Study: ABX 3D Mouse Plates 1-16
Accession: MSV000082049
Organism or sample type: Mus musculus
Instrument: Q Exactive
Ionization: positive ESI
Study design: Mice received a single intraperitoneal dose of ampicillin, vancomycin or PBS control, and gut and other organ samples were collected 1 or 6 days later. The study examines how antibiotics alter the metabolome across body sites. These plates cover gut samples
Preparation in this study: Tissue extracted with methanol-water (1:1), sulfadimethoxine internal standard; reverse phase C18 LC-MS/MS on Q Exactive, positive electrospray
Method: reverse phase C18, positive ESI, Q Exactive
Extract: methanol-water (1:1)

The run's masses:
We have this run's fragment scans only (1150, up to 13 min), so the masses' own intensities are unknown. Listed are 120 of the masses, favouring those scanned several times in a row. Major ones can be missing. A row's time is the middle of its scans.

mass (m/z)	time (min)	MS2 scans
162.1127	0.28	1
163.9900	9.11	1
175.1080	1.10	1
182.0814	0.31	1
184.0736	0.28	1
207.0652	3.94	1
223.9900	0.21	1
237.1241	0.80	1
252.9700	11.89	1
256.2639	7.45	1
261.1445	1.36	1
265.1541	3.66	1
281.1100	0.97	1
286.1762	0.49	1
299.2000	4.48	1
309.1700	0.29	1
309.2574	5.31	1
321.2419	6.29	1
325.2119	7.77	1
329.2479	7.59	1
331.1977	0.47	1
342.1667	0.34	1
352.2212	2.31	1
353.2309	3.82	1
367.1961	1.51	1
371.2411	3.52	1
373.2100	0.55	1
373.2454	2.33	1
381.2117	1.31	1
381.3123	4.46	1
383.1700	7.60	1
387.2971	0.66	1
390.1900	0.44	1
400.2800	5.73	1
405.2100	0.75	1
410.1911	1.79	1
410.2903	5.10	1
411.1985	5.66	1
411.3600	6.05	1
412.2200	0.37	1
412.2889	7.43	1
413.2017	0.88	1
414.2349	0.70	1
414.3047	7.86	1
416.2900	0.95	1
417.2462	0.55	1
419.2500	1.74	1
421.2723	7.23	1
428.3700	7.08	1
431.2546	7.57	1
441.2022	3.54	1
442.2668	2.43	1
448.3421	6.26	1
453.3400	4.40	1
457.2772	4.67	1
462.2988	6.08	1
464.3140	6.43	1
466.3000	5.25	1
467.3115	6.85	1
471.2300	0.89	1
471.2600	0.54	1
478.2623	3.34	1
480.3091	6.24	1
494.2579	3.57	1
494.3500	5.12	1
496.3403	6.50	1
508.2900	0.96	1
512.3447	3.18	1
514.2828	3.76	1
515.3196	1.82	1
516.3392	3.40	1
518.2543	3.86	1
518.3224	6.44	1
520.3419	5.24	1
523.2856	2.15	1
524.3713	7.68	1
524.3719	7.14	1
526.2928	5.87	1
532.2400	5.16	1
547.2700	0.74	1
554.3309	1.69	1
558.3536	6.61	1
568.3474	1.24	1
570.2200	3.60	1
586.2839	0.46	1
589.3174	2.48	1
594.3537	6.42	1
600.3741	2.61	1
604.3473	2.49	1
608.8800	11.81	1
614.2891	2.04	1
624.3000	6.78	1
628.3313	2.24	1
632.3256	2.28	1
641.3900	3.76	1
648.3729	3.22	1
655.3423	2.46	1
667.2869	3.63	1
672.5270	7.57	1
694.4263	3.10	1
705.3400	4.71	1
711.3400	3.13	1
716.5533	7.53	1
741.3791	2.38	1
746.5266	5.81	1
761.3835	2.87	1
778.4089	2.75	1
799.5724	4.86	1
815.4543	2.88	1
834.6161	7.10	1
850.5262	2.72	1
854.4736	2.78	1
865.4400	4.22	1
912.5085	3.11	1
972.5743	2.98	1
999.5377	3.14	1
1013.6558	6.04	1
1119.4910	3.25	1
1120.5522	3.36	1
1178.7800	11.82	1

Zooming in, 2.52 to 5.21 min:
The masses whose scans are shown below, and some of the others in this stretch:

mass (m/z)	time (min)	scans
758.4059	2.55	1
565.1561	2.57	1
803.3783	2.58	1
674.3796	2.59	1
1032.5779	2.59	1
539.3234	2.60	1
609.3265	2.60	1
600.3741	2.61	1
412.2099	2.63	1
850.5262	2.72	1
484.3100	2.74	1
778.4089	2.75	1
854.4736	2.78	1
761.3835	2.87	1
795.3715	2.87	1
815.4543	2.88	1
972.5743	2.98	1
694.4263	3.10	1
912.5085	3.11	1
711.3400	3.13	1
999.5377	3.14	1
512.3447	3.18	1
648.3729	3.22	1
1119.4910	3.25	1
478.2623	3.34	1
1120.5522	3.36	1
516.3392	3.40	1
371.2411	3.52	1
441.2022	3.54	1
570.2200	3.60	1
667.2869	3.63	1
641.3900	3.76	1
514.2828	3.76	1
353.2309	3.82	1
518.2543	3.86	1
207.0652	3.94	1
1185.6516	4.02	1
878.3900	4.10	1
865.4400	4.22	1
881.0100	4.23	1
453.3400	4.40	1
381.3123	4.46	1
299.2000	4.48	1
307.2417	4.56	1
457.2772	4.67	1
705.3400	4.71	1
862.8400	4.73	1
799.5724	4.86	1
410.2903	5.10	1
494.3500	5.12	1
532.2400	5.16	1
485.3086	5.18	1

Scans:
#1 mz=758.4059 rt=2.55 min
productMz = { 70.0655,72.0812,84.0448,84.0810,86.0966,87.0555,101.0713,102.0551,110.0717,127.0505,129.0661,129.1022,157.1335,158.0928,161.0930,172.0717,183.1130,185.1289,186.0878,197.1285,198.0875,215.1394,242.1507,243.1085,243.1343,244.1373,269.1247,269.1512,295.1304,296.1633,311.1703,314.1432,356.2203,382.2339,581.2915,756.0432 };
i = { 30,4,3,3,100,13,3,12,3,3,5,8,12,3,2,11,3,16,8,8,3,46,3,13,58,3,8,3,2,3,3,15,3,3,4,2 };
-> Likely formula C32H55N9O12 ([M+H]+, ion C32H56N9O12+). Confidence 0.85.

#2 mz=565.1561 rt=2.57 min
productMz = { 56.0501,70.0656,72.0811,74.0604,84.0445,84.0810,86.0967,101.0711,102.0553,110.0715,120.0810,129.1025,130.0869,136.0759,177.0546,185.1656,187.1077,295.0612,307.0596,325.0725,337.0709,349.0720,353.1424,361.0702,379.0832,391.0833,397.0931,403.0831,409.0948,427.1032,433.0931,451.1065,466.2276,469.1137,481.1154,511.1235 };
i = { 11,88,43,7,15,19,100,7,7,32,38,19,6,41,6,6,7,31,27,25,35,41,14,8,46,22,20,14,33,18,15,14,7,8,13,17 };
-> Precursor loses 3 H2O to 511.1235. By mass alone: 136.0759 C8H10NO+, 120.0810 C8H10N+, 86.0967 C5H12N+, 72.0811 C4H10N+, 70.0656 C4H8N+. Formula: undetermined. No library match.

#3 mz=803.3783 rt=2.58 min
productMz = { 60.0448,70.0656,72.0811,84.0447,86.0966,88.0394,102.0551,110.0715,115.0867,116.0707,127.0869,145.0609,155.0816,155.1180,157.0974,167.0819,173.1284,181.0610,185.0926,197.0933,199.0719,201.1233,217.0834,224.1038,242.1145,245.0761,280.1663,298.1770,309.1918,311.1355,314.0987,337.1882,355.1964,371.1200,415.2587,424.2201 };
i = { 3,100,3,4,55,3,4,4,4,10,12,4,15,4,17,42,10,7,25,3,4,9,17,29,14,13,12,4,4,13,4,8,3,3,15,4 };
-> Ion formula probably C33H55N8O15+. Confidence 0.88. Likely class: Polypeptides.

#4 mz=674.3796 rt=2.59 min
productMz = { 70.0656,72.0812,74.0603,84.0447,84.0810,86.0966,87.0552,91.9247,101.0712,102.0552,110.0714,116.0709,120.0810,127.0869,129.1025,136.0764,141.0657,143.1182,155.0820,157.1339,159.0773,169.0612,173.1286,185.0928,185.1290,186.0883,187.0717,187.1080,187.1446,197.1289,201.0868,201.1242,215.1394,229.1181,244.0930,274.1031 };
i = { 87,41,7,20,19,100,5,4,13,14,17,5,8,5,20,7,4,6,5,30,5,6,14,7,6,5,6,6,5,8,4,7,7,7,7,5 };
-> By mass alone: 157.1339 C8H17N2O+, 86.0966 C5H12N+, 84.0447 C4H6NO+, 72.0812 C4H10N+, 70.0656 C4H8N+. Formula: undetermined. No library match.

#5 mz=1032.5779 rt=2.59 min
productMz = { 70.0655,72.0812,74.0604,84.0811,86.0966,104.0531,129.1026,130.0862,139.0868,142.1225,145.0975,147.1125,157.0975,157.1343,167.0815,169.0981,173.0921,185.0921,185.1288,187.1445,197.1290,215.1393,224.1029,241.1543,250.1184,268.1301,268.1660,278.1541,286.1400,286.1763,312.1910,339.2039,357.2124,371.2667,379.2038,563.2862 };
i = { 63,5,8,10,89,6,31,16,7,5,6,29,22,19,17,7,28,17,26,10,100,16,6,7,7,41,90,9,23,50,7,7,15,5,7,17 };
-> By mass alone: 173.0921 C7H13N2O3+, 157.0975 C7H13N2O2+, 147.1125 C6H15N2O2+, 86.0966 C5H12N+, 70.0655 C4H8N+. Formula: undetermined. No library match.

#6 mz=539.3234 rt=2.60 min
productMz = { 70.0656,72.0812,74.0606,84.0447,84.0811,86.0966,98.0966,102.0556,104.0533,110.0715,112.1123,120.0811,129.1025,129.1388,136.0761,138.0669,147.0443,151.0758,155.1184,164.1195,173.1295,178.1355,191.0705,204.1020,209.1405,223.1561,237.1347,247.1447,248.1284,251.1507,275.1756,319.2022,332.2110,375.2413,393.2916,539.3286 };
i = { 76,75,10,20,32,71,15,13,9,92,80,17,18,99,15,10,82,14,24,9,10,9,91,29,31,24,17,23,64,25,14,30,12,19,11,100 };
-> By mass alone: 129.1388 C7H17N2+, 112.1123 C7H14N+, 110.0715 C5H8N3+, 72.0812 C4H10N+, 70.0656 C4H8N+. Formula candidates: C30H43N4O5+, score 0.11. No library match.

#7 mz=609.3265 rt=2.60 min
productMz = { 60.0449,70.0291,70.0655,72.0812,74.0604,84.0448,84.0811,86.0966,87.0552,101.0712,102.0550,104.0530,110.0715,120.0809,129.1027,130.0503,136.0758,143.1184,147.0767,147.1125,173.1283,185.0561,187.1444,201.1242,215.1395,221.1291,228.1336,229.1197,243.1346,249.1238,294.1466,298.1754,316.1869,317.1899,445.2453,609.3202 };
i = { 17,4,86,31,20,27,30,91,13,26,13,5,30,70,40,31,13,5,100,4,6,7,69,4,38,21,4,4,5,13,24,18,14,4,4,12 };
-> Likely formula C28H44N6O9 ([M+H]+, ion C28H45N6O9+). This scan alone may not settle the call. Confidence 0.75.

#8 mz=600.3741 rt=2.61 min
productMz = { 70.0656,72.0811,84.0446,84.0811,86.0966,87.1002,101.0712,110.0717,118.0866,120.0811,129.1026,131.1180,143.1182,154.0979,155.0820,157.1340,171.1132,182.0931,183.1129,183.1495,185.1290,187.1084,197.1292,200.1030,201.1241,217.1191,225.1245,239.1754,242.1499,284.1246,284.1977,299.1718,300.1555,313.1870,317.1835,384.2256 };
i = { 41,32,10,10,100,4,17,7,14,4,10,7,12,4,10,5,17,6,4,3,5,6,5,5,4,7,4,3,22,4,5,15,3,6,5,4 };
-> Likely formula C27H49N7O8 ([M+H]+, ion C27H50N7O8+). Confidence 0.75.

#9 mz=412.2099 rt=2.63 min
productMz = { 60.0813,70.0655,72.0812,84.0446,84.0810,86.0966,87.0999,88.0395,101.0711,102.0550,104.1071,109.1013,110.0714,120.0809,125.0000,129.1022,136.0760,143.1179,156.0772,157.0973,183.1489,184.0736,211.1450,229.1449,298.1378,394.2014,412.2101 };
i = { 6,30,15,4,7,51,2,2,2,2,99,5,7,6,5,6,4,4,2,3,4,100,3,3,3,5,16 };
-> Ion formula probably C17H35NO8P+. Confidence 0.53.

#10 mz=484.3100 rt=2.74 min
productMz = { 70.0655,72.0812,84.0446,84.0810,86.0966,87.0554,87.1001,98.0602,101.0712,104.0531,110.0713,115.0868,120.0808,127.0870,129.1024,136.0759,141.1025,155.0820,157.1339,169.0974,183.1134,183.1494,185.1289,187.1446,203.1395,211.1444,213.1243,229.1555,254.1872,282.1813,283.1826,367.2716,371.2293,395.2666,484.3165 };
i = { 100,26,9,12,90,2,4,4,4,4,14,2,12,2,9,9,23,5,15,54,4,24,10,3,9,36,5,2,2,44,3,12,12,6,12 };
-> By mass alone: 169.0974 C8H13N2O2+, 141.1025 C7H13N2O+, 86.0966 C5H12N+, 72.0812 C4H10N+, 70.0655 C4H8N+. Formula: undetermined. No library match.

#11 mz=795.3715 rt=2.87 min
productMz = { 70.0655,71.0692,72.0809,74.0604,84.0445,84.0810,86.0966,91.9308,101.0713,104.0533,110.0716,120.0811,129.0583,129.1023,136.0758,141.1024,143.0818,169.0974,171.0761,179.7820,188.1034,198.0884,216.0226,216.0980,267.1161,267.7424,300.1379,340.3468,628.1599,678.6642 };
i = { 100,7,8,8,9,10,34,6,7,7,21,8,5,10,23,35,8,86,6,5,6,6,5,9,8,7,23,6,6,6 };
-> Ion formula probably C35H55N8O11S+. Another ion of the same compound would help confirm this. Confidence 0.68.

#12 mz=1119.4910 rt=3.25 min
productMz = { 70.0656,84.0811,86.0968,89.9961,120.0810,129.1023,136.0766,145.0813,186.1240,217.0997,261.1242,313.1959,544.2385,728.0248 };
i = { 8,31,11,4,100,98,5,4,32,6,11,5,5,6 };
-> By mass alone: 136.0766 C8H10NO+, 120.0810 C8H10N+, 86.0968 C5H12N+, 84.0811 C5H10N+, 70.0656 C4H8N+. Formula: undetermined. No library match.

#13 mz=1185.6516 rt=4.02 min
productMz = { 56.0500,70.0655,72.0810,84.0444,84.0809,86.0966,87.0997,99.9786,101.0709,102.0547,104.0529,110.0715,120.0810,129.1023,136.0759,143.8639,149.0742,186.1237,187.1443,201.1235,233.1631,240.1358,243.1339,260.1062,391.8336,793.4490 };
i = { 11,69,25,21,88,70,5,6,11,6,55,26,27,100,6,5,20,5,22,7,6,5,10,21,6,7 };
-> By mass alone: 120.0810 C8H10N+, 110.0715 C5H8N3+, 86.0966 C5H12N+, 84.0809 C5H10N+, 70.0655 C4H8N+. Formula: undetermined. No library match.

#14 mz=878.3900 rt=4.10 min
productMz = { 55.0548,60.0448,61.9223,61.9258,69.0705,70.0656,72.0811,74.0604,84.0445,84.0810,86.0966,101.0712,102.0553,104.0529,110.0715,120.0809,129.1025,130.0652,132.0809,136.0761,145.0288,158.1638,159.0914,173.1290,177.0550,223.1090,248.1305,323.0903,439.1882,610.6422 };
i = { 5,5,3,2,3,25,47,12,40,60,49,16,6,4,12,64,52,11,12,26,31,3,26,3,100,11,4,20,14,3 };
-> By mass alone: 120.0809 C8H10N+, 86.0966 C5H12N+, 84.0810 C5H10N+, 84.0445 C4H6NO+, 72.0811 C4H10N+. Formula: undetermined. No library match.

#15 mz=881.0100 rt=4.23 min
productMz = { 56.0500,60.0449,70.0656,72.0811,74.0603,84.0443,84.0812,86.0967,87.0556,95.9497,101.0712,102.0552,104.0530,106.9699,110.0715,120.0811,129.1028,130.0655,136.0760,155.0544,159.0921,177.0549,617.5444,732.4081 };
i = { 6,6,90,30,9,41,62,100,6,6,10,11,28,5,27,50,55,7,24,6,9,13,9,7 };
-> By mass alone: 120.0811 C8H10N+, 86.0967 C5H12N+, 84.0812 C5H10N+, 84.0443 C4H6NO+, 70.0656 C4H8N+. Formula: undetermined. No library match.

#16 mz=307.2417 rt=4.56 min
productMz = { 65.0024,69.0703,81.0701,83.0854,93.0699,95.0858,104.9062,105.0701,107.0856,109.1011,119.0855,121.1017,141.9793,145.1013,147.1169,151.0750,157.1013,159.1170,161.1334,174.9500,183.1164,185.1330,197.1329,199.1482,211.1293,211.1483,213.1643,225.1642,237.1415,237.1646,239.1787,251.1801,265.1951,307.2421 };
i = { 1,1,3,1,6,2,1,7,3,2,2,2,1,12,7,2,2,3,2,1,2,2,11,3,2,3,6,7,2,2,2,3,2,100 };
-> Ion formula C23H31+; adduct and structure open. Another ion of the same compound would help confirm this. Confidence 0.95.

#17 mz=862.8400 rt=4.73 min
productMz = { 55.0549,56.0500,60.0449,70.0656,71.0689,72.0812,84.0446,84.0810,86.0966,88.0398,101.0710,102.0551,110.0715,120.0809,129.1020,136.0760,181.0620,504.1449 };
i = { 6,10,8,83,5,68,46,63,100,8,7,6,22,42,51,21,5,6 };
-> By mass alone: 86.0966 C5H12N+, 84.0810 C5H10N+, 84.0446 C4H6NO+, 72.0812 C4H10N+, 70.0656 C4H8N+. Formula: undetermined. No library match.

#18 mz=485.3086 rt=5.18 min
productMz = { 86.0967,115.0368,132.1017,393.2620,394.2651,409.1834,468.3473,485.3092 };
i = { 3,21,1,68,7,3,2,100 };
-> Ion formula C24H46NaO8+; adduct and structure open. Confidence 0.91.

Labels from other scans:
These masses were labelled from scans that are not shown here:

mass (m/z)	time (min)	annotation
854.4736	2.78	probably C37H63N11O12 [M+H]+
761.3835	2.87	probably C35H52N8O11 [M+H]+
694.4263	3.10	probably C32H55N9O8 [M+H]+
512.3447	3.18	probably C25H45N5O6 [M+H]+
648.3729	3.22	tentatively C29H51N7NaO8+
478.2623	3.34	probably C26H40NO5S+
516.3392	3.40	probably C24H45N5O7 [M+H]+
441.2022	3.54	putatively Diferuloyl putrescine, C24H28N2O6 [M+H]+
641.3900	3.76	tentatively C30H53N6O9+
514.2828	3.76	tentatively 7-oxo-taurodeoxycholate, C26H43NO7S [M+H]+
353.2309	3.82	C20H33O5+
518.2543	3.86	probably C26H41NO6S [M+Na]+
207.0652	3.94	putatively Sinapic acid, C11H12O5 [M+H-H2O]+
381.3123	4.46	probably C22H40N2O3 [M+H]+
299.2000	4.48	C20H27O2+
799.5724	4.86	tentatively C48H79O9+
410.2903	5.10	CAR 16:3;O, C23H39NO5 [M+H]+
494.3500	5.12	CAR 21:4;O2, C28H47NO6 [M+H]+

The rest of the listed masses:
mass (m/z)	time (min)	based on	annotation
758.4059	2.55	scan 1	probably C32H55N9O12 [M+H]+
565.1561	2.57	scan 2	unknown
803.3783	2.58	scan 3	tentatively C33H55N8O15+
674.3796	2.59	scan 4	unknown
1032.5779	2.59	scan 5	unknown
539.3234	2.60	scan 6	unknown
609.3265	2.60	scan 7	probably C28H44N6O9 [M+H]+
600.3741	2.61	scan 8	probably C27H49N7O8 [M+H]+
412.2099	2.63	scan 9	tentatively C17H35NO8P+
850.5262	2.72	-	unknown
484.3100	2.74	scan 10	unknown
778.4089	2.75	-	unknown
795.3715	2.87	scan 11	tentatively C35H55N8O11S+
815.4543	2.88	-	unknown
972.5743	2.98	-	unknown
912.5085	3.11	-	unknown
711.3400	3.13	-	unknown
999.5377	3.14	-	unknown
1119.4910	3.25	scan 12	unknown
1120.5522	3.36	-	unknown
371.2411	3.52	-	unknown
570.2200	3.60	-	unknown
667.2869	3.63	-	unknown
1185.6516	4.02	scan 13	unknown
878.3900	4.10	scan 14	unknown
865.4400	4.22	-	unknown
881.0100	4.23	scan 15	unknown
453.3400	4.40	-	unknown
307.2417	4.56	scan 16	probably C23H31+
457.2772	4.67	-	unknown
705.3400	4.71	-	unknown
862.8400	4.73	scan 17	unknown
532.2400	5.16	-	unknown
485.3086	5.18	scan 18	C24H46NaO8+